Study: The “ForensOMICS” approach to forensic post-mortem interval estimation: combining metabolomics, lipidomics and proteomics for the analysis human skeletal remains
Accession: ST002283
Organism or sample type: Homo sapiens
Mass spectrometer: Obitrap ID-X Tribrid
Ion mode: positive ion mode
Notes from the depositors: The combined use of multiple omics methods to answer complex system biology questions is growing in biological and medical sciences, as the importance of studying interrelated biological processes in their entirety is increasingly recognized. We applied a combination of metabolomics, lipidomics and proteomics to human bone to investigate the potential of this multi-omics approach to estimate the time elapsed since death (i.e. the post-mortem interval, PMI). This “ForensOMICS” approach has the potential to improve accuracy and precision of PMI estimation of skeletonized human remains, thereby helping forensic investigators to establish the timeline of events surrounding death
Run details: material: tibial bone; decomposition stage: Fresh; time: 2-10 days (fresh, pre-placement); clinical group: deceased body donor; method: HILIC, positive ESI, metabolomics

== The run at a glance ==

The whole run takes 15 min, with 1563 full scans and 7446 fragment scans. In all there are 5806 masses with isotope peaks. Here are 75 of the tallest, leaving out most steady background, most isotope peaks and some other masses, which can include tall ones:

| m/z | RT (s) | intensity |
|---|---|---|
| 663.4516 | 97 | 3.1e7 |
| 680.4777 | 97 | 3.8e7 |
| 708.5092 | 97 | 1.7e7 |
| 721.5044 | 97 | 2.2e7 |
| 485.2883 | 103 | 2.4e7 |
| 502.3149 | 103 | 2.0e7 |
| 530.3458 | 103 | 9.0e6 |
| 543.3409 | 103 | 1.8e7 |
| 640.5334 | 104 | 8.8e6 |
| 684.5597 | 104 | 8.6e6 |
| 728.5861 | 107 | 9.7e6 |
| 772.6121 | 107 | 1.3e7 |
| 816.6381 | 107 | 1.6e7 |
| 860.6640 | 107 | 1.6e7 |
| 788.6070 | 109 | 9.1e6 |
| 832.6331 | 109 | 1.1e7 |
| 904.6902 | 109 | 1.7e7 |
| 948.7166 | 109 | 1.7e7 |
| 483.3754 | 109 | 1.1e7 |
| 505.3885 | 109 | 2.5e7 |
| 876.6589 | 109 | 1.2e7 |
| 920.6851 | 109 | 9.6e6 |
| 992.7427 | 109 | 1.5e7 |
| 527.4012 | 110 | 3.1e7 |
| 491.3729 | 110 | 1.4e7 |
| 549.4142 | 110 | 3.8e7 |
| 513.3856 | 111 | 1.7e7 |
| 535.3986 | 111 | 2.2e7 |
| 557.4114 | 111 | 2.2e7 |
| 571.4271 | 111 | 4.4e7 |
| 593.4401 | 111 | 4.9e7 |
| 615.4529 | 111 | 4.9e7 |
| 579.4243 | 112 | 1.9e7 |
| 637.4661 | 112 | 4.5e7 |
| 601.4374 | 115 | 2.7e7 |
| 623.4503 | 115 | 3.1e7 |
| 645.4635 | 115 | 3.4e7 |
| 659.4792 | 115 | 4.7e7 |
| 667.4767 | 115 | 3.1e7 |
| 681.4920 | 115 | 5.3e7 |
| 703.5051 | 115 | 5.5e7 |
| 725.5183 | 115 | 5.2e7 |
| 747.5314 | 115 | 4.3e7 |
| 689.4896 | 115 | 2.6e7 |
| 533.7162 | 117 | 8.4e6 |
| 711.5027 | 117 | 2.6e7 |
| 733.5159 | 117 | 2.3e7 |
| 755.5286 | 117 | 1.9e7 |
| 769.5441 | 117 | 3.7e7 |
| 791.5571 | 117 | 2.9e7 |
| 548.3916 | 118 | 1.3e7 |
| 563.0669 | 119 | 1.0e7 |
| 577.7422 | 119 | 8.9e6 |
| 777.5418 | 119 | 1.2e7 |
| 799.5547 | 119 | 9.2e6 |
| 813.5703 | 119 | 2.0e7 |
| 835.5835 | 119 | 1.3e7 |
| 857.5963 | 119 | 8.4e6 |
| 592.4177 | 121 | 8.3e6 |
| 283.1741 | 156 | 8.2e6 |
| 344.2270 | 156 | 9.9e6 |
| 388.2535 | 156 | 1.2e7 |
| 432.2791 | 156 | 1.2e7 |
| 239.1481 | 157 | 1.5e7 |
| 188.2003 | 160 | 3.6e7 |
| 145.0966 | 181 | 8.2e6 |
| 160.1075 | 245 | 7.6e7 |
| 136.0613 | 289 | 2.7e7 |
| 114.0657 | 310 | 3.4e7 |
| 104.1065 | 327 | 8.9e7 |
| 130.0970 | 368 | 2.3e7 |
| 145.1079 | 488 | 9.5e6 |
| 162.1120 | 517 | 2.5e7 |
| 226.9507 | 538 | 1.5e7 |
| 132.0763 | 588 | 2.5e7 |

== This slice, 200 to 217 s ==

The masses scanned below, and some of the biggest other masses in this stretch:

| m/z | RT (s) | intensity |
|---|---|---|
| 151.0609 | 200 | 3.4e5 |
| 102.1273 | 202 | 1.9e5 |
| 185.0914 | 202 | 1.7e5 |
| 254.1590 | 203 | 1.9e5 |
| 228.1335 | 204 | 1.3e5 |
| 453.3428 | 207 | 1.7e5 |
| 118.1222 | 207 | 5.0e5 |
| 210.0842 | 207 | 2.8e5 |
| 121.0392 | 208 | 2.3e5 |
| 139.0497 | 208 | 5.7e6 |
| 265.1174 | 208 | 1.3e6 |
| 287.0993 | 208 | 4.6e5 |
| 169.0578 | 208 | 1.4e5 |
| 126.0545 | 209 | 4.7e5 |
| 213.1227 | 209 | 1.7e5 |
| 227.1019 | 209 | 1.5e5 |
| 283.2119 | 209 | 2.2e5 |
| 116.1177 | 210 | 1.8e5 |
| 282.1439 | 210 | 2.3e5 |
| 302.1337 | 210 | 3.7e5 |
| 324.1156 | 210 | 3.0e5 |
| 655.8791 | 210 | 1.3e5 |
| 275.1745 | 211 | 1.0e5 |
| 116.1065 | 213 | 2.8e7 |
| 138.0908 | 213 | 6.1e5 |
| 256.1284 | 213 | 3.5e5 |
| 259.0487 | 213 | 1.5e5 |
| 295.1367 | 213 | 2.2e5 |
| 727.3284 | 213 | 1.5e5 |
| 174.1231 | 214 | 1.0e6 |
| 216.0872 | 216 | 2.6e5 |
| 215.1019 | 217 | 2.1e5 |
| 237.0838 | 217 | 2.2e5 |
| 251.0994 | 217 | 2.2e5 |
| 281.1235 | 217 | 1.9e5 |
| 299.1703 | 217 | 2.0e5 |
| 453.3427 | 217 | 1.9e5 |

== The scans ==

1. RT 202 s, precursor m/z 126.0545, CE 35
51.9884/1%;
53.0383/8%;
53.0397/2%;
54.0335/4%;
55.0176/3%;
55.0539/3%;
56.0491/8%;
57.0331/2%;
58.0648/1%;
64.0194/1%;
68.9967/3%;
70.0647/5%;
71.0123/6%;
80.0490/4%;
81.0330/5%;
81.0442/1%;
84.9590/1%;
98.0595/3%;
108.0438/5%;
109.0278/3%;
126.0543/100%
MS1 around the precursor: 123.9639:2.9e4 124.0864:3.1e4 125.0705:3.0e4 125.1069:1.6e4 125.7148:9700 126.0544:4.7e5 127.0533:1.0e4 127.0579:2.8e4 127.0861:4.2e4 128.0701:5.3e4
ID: Ion formula C6H8NO2+; adduct and structure open.
Assigned peaks: 126.0543 C6H8NO2+ precursor | 109.0278 C6H5O2+ loss of NH3 | 108.0438 C6H6NO+ loss of H2O | 98.0595 C5H8NO+ loss of CO | 81.0330 C5H5O+ loss of CH3NO | 80.0490 C5H6N+ loss of CH2O2 | 71.0123 C3H3O2+ loss of C3H5N | 70.0647 C4H8N+ loss of C2O2 | 68.9967 C3HO2+ loss of C3H7N | 57.0331 C3H5O+ loss of C3H3NO | 56.0491 C3H6N+ loss of C3H2O2 | 55.0539 C4H7+ loss of C2HNO2 | 55.0176 C3H3O+ loss of C3H5NO | 54.0335 C3H4N+ loss of C3H4O2 | 53.0383 C4H5+ loss of C2H3NO2

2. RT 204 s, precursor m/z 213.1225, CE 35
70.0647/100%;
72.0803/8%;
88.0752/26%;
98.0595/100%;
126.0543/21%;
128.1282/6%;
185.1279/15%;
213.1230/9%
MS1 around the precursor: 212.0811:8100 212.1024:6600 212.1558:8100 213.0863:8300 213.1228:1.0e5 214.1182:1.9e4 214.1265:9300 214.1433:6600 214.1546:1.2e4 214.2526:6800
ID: Likely formula C10H16N2O3 ([M+H]+, ion C10H17N2O3+).
Assigned peaks: 213.1230 C10H17N2O3+ precursor | 185.1279 C9H17N2O2+ loss of CO | 126.0543 C6H8NO2+ loss of C4H9NO | 98.0595 C5H8NO+ loss of C5H9NO2 | 88.0752 C4H10NO+ loss of C6H7NO2 | 72.0803 C4H10N+ loss of C6H7NO3 | 70.0647 C4H8N+ loss of C6H9NO3
Ranked candidates for C10H16N2O3 [M+H]+: 31% 2-(morpholine-4-carbonyl)pyrrolidine-1-carbaldehyde, O=CN1CCCC1C(=O)N1CCOCC1 | 69% none of these

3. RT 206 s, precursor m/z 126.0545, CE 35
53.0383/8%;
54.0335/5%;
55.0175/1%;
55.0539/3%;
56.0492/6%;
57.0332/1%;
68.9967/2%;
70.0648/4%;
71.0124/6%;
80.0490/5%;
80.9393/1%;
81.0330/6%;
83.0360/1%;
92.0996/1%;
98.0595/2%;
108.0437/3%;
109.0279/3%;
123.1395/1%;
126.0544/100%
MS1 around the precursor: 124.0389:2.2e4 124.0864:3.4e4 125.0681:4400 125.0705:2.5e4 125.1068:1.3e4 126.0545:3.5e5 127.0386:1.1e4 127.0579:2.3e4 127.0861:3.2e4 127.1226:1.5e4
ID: Ion formula C6H8NO2+; adduct and structure open.
Assigned peaks: 126.0544 C6H8NO2+ precursor | 109.0279 C6H5O2+ loss of NH3 | 108.0437 C6H6NO+ loss of H2O | 98.0595 C5H8NO+ loss of CO | 81.0330 C5H5O+ loss of CH3NO | 80.0490 C5H6N+ loss of CH2O2 | 71.0124 C3H3O2+ loss of C3H5N | 70.0648 C4H8N+ loss of C2O2 | 68.9967 C3HO2+ loss of C3H7N | 57.0332 C3H5O+ loss of C3H3NO | 56.0492 C3H6N+ loss of C3H2O2 | 55.0539 C4H7+ loss of C2HNO2 | 55.0175 C3H3O+ loss of C3H5NO | 54.0335 C3H4N+ loss of C3H4O2 | 53.0383 C4H5+ loss of C2H3NO2

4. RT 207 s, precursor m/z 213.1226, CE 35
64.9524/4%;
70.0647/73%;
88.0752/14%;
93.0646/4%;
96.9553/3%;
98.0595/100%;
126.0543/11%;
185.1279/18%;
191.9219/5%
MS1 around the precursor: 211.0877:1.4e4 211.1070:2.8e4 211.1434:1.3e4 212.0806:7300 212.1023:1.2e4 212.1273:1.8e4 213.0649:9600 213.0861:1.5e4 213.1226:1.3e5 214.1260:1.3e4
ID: Likely formula C10H16N2O3 ([M+H]+, ion C10H17N2O3+).
Assigned peaks: 185.1279 C9H17N2O2+ loss of CO | 126.0543 C6H8NO2+ loss of C4H9NO | 98.0595 C5H8NO+ loss of C5H9NO2 | 88.0752 C4H10NO+ loss of C6H7NO2 | 70.0647 C4H8N+ loss of C6H9NO3
Ranked candidates for C10H16N2O3 [M+H]+: 31% 2-(morpholine-4-carbonyl)pyrrolidine-1-carbaldehyde, O=CN1CCCC1C(=O)N1CCOCC1 | 69% none of these

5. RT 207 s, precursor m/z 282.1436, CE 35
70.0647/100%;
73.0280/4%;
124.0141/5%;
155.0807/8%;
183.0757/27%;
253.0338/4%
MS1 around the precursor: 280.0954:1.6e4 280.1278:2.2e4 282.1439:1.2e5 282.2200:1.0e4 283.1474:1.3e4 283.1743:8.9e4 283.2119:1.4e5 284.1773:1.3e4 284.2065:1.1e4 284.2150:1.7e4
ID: Ion formula probably C13H20N3O4+.
Assigned peaks: 183.0757 C8H11N2O3+ loss of C5H9NO | 155.0807 C7H11N2O2+ loss of C6H9NO2 | 124.0141 C4H2N3O2+ loss of C9H18O2 | 73.0280 C3H5O2+ | 70.0647 C4H8N+

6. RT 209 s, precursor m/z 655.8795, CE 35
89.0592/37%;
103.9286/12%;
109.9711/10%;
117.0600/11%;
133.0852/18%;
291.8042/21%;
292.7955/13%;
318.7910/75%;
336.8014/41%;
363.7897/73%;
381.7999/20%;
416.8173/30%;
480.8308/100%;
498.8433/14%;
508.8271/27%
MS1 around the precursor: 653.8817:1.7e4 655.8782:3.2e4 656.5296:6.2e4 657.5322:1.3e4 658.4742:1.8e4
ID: Likely inorganic or metal-containing ion.

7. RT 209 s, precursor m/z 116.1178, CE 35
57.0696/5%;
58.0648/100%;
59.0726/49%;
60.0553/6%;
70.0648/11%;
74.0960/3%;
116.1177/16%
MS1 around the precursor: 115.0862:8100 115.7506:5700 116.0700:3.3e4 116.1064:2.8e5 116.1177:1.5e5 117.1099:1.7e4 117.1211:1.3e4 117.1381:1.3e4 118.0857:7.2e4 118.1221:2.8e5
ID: Ion formula C5H14N3+; adduct and structure open.
Assigned peaks: 116.1177 C5H14N3+ precursor | 70.0648 C4H8N+ loss of CH6N2 | 58.0648 C3H8N+ loss of C2H6N2 | 57.0696 C4H9+ loss of CH5N3

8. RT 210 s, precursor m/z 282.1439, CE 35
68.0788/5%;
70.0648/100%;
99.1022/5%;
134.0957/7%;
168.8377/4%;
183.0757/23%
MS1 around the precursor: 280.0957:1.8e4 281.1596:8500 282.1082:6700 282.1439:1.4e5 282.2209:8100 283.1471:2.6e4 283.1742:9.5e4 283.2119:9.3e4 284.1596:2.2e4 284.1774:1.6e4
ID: Ion formula probably C13H20N3O4+.
Assigned peaks: 183.0757 C8H11N2O3+ loss of C5H9NO | 134.0957 C9H12N+ loss of C4H8N2O4 | 70.0648 C4H8N+

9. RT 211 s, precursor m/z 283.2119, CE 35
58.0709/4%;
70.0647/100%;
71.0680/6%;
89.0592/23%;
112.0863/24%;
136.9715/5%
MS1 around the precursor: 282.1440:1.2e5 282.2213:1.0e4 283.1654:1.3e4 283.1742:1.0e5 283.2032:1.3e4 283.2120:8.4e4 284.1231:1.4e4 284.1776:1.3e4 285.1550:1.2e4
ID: Candidate ion formulas, none certain: C14H27N4O2+, score 0.59. If C14H27N4O2+: assigned ions: 112.0863 C5H10N3+, 70.0647 C4H8N+. The spectrum may be mixed.

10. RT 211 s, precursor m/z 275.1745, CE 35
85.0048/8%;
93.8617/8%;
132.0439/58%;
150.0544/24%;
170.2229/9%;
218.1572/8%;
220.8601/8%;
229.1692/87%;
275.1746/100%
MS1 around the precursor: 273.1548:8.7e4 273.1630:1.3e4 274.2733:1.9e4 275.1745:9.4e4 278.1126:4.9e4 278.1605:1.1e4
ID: Ion formula probably C16H23N2O2+.
Assigned peaks: 275.1746 C16H23N2O2+ precursor | 229.1692 C15H21N2+ loss of CH2O2 | 150.0544 C8H8NO2+ loss of C8H15N | 132.0439 C8H6NO+ loss of C8H17NO

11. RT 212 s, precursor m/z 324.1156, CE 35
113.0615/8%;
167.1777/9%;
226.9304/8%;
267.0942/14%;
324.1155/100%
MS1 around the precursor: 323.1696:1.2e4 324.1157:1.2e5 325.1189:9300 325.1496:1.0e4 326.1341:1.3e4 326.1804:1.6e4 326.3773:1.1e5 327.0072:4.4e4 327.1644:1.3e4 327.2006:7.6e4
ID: [M+Na]+ of C12H19N3O6; a weak lead is Glypromate, NCC(=O)N1CCCC1C(=O)NC(CCC(=O)O)C(=O)O or something close to it.

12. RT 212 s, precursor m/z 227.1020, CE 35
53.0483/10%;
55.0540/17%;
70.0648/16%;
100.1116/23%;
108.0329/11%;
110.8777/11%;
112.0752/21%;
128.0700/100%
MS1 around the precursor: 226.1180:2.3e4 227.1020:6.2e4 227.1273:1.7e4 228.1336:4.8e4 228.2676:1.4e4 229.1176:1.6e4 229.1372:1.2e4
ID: Likely formula C10H14N2O4 ([M+H]+, ion C10H15N2O4+). Likely class: Carboxylic acids and derivatives.
Assigned peaks: 128.0700 C6H10NO2+ loss of C4H5NO2 | 112.0752 C6H10NO+ loss of C4H5NO3 | 70.0648 C4H8N+ loss of C6H7NO4 | 55.0540 C4H7+ loss of C6H8N2O4

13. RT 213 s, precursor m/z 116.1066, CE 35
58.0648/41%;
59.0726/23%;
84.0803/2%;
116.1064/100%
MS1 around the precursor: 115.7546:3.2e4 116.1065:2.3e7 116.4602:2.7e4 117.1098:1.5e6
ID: Ion formula C6H14NO+; adduct and structure open.
Assigned peaks: 116.1064 C6H14NO+ precursor | 84.0803 C5H10N+ loss of CH4O | 58.0648 C3H8N+ loss of C3H6O

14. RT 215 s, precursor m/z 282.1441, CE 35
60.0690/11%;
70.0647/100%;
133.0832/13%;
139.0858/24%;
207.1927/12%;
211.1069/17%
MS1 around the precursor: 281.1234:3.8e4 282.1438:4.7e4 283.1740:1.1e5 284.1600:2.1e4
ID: Ion formula probably C13H20N3O4+.
Assigned peaks: 211.1069 C10H15N2O3+ loss of C3H5NO | 139.0858 C7H11N2O+ loss of C6H9NO3 | 70.0647 C4H8N+

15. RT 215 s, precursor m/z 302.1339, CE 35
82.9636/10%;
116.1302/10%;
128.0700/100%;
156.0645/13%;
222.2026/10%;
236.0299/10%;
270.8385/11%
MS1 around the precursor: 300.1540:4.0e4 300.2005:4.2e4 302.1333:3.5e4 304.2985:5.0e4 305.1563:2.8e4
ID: Comes out with scan 11, and together they fit one molecule, C12H19N3O6, as [M+Na]+ there and [M+H]+ here. The ion is then C12H20N3O6+.
Assigned peaks: 156.0645 C7H10NO3+ loss of C5H10N2O3 | 128.0700 C6H10NO2+ loss of C6H10N2O4

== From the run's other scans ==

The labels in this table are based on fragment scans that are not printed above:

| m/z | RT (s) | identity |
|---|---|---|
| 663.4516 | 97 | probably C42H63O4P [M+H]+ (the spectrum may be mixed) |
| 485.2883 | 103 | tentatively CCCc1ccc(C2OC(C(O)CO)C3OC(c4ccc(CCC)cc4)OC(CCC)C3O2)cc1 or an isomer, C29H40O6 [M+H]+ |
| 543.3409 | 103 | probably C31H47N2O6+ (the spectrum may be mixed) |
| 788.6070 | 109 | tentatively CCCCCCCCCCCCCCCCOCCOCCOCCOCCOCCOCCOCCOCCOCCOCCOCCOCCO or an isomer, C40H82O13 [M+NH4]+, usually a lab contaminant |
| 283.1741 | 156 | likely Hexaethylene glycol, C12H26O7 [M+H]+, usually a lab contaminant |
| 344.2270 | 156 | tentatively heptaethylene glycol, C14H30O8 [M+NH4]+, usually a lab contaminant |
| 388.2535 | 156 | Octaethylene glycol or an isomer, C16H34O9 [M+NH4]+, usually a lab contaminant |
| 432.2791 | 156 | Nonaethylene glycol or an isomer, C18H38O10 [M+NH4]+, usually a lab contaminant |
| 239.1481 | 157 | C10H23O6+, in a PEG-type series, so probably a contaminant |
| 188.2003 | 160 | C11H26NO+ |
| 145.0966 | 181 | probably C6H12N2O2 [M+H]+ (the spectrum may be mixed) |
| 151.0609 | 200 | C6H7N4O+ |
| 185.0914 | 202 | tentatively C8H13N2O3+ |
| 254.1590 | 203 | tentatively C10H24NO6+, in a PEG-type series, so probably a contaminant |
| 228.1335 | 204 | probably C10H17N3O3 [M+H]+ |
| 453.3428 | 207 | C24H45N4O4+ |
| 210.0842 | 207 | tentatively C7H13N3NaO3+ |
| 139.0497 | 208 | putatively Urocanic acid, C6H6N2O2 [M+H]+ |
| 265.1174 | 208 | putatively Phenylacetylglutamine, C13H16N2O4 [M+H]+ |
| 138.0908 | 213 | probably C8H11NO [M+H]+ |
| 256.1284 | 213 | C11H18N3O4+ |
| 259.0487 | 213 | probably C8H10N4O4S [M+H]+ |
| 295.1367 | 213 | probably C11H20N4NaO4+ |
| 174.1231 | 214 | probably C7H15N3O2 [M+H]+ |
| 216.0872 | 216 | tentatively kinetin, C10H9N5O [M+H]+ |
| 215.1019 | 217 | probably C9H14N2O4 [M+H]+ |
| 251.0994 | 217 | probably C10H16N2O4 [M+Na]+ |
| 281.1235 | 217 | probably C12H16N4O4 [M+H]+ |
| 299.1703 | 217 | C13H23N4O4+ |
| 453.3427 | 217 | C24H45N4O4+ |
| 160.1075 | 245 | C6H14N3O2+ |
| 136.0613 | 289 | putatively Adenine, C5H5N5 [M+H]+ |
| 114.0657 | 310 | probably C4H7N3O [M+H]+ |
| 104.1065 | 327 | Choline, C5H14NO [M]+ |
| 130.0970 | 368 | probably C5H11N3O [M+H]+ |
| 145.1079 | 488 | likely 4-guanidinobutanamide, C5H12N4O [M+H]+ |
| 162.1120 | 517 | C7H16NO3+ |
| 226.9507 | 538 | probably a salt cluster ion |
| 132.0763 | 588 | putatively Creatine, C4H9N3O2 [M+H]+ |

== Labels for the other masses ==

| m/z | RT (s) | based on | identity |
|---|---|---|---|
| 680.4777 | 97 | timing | probably [M+NH4]+ of the molecule that gives 663.4516 (C42H63O4P) |
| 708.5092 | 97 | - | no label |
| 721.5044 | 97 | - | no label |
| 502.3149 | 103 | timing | probably [M+NH4]+ of the molecule that gives 485.2883 (C29H40O6) |
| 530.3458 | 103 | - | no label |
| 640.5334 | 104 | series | likely an ethoxylated polymer, in a series with steps of C2H4O |
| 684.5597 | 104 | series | likely an ethoxylated polymer, in a series with steps of C2H4O |
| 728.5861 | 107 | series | likely an ethoxylated polymer, in a series with steps of C2H4O |
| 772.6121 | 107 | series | likely an ethoxylated polymer, in a series with steps of C2H4O |
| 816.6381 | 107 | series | likely an ethoxylated polymer, in a series with steps of C2H4O |
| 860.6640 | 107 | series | likely an ethoxylated polymer, in a series with steps of C2H4O |
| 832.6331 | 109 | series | likely an ethoxylated polymer, in a series with steps of C2H4O |
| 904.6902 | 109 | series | likely an ethoxylated polymer, in a series with steps of C2H4O |
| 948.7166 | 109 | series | likely an ethoxylated polymer, in a series with steps of C2H4O |
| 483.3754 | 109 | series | likely an ethoxylated polymer, in a series with steps of C2H4O |
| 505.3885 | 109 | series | likely an ethoxylated polymer, in a series with steps of C2H4O |
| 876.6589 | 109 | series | likely an ethoxylated polymer, in a series with steps of C2H4O |
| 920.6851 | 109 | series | likely an ethoxylated polymer, in a series with steps of C2H4O |
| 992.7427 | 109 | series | likely an ethoxylated polymer, in a series with steps of C2H4O |
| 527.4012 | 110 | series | likely an ethoxylated polymer, in a series with steps of C2H4O |
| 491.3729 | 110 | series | likely an ethoxylated polymer, in a series with steps of C2H4O |
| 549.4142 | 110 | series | likely an ethoxylated polymer, in a series with steps of C2H4O |
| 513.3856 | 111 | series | likely an ethoxylated polymer, in a series with steps of C2H4O |
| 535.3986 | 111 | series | likely an ethoxylated polymer, in a series with steps of C2H4O |
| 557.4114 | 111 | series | likely an ethoxylated polymer, in a series with steps of C2H4O |
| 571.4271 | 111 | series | likely an ethoxylated polymer, in a series with steps of C2H4O |
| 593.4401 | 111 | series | likely an ethoxylated polymer, in a series with steps of C2H4O |
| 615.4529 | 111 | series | likely an ethoxylated polymer, in a series with steps of C2H4O |
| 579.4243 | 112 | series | likely an ethoxylated polymer, in a series with steps of C2H4O |
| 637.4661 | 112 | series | likely an ethoxylated polymer, in a series with steps of C2H4O |
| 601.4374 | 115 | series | likely an ethoxylated polymer, in a series with steps of C2H4O |
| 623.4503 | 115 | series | likely an ethoxylated polymer, in a series with steps of C2H4O |
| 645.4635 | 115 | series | likely an ethoxylated polymer, in a series with steps of C2H4O |
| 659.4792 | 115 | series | likely an ethoxylated polymer, in a series with steps of C2H4O |
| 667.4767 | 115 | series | likely an ethoxylated polymer, in a series with steps of C2H4O |
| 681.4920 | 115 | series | likely an ethoxylated polymer, in a series with steps of C2H4O |
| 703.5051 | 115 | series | likely an ethoxylated polymer, in a series with steps of C2H4O |
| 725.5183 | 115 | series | likely an ethoxylated polymer, in a series with steps of C2H4O |
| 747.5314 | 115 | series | likely an ethoxylated polymer, in a series with steps of C2H4O |
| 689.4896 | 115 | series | likely an ethoxylated polymer, in a series with steps of C2H4O |
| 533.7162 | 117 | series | likely an ethoxylated polymer, in a series with steps of C2H4O |
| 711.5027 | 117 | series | likely an ethoxylated polymer, in a series with steps of C2H4O |
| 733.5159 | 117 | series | likely an ethoxylated polymer, in a series with steps of C2H4O |
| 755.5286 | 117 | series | likely an ethoxylated polymer, in a series with steps of C2H4O |
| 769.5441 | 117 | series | likely an ethoxylated polymer, in a series with steps of C2H4O |
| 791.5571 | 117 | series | likely an ethoxylated polymer, in a series with steps of C2H4O |
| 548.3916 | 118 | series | likely an ethoxylated polymer, in a series with steps of C2H4O |
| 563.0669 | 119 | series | likely an ethoxylated polymer, in a series with steps of C2H4O |
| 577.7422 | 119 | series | likely an ethoxylated polymer, in a series with steps of C2H4O |
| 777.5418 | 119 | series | likely an ethoxylated polymer, in a series with steps of C2H4O |
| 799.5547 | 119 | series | likely an ethoxylated polymer, in a series with steps of C2H4O |
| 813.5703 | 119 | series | likely an ethoxylated polymer, in a series with steps of C2H4O |
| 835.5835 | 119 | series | likely an ethoxylated polymer, in a series with steps of C2H4O |
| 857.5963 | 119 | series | likely an ethoxylated polymer, in a series with steps of C2H4O |
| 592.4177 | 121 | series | likely an ethoxylated polymer, in a series with steps of C2H4O |
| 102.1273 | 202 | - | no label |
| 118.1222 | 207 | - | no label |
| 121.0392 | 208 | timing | probably [M+H-H2O]+ of the molecule that gives 139.0497 (putatively Urocanic acid) |
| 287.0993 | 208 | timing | probably [M+Na]+ of the molecule that gives 265.1174 (putatively Phenylacetylglutamine) |
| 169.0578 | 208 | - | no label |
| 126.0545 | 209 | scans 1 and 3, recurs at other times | C6H8NO2+ (perhaps background, or a peak's tail) |
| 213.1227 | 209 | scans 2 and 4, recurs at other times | probably C10H16N2O3 [M+H]+ (perhaps background, or a peak's tail) |
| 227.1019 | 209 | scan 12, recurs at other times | probably C10H14N2O4 [M+H]+ (perhaps background, or a peak's tail) |
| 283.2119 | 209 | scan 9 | no label |
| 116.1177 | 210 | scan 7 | C5H14N3+ |
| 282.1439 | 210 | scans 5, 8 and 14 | tentatively C13H20N3O4+ |
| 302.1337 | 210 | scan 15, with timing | probably [M+H]+ of the molecule that gives 324.1156 (tentatively Glypromate or an isomer) |
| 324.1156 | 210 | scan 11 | tentatively Glypromate or an isomer, C12H19N3O6 [M+Na]+ |
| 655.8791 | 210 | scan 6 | probably an inorganic or metal-containing ion |
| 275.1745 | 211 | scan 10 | tentatively C16H23N2O2+ |
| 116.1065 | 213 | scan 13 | C6H14NO+ |
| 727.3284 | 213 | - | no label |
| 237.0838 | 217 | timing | probably [M+Na]+ of the molecule that gives 215.1019 (C9H14N2O4) |

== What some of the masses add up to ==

- At 97 s, 2 masses probably come from one molecule, C42H63O4P: 663.4516 [M+H]+ and 680.4777 [M+NH4]+.
- At 103 s, 2 masses probably come from one molecule, tentatively CCCc1ccc(C2OC(C(O)CO)C3OC(c4ccc(CCC)cc4)OC(CCC)C3O2)cc1 or an isomer (C29H40O6): 485.2883 [M+H]+ and 502.3149 [M+NH4]+.
- At 208 s, 2 masses probably come from one molecule, putatively Urocanic acid (C6H6N2O2): 139.0497 [M+H]+ and 121.0392 [M+H-H2O]+.
- At 208 s, 2 masses probably come from one molecule, putatively Phenylacetylglutamine (C13H16N2O4): 265.1174 [M+H]+ and 287.0993 [M+Na]+.
- At 210 s, 2 masses probably come from one molecule, tentatively Glypromate or an isomer (C12H19N3O6): 324.1156 [M+Na]+ and 302.1337 [M+H]+.
- At 217 s, 2 masses probably come from one molecule, C9H14N2O4: 215.1019 [M+H]+ and 237.0838 [M+Na]+.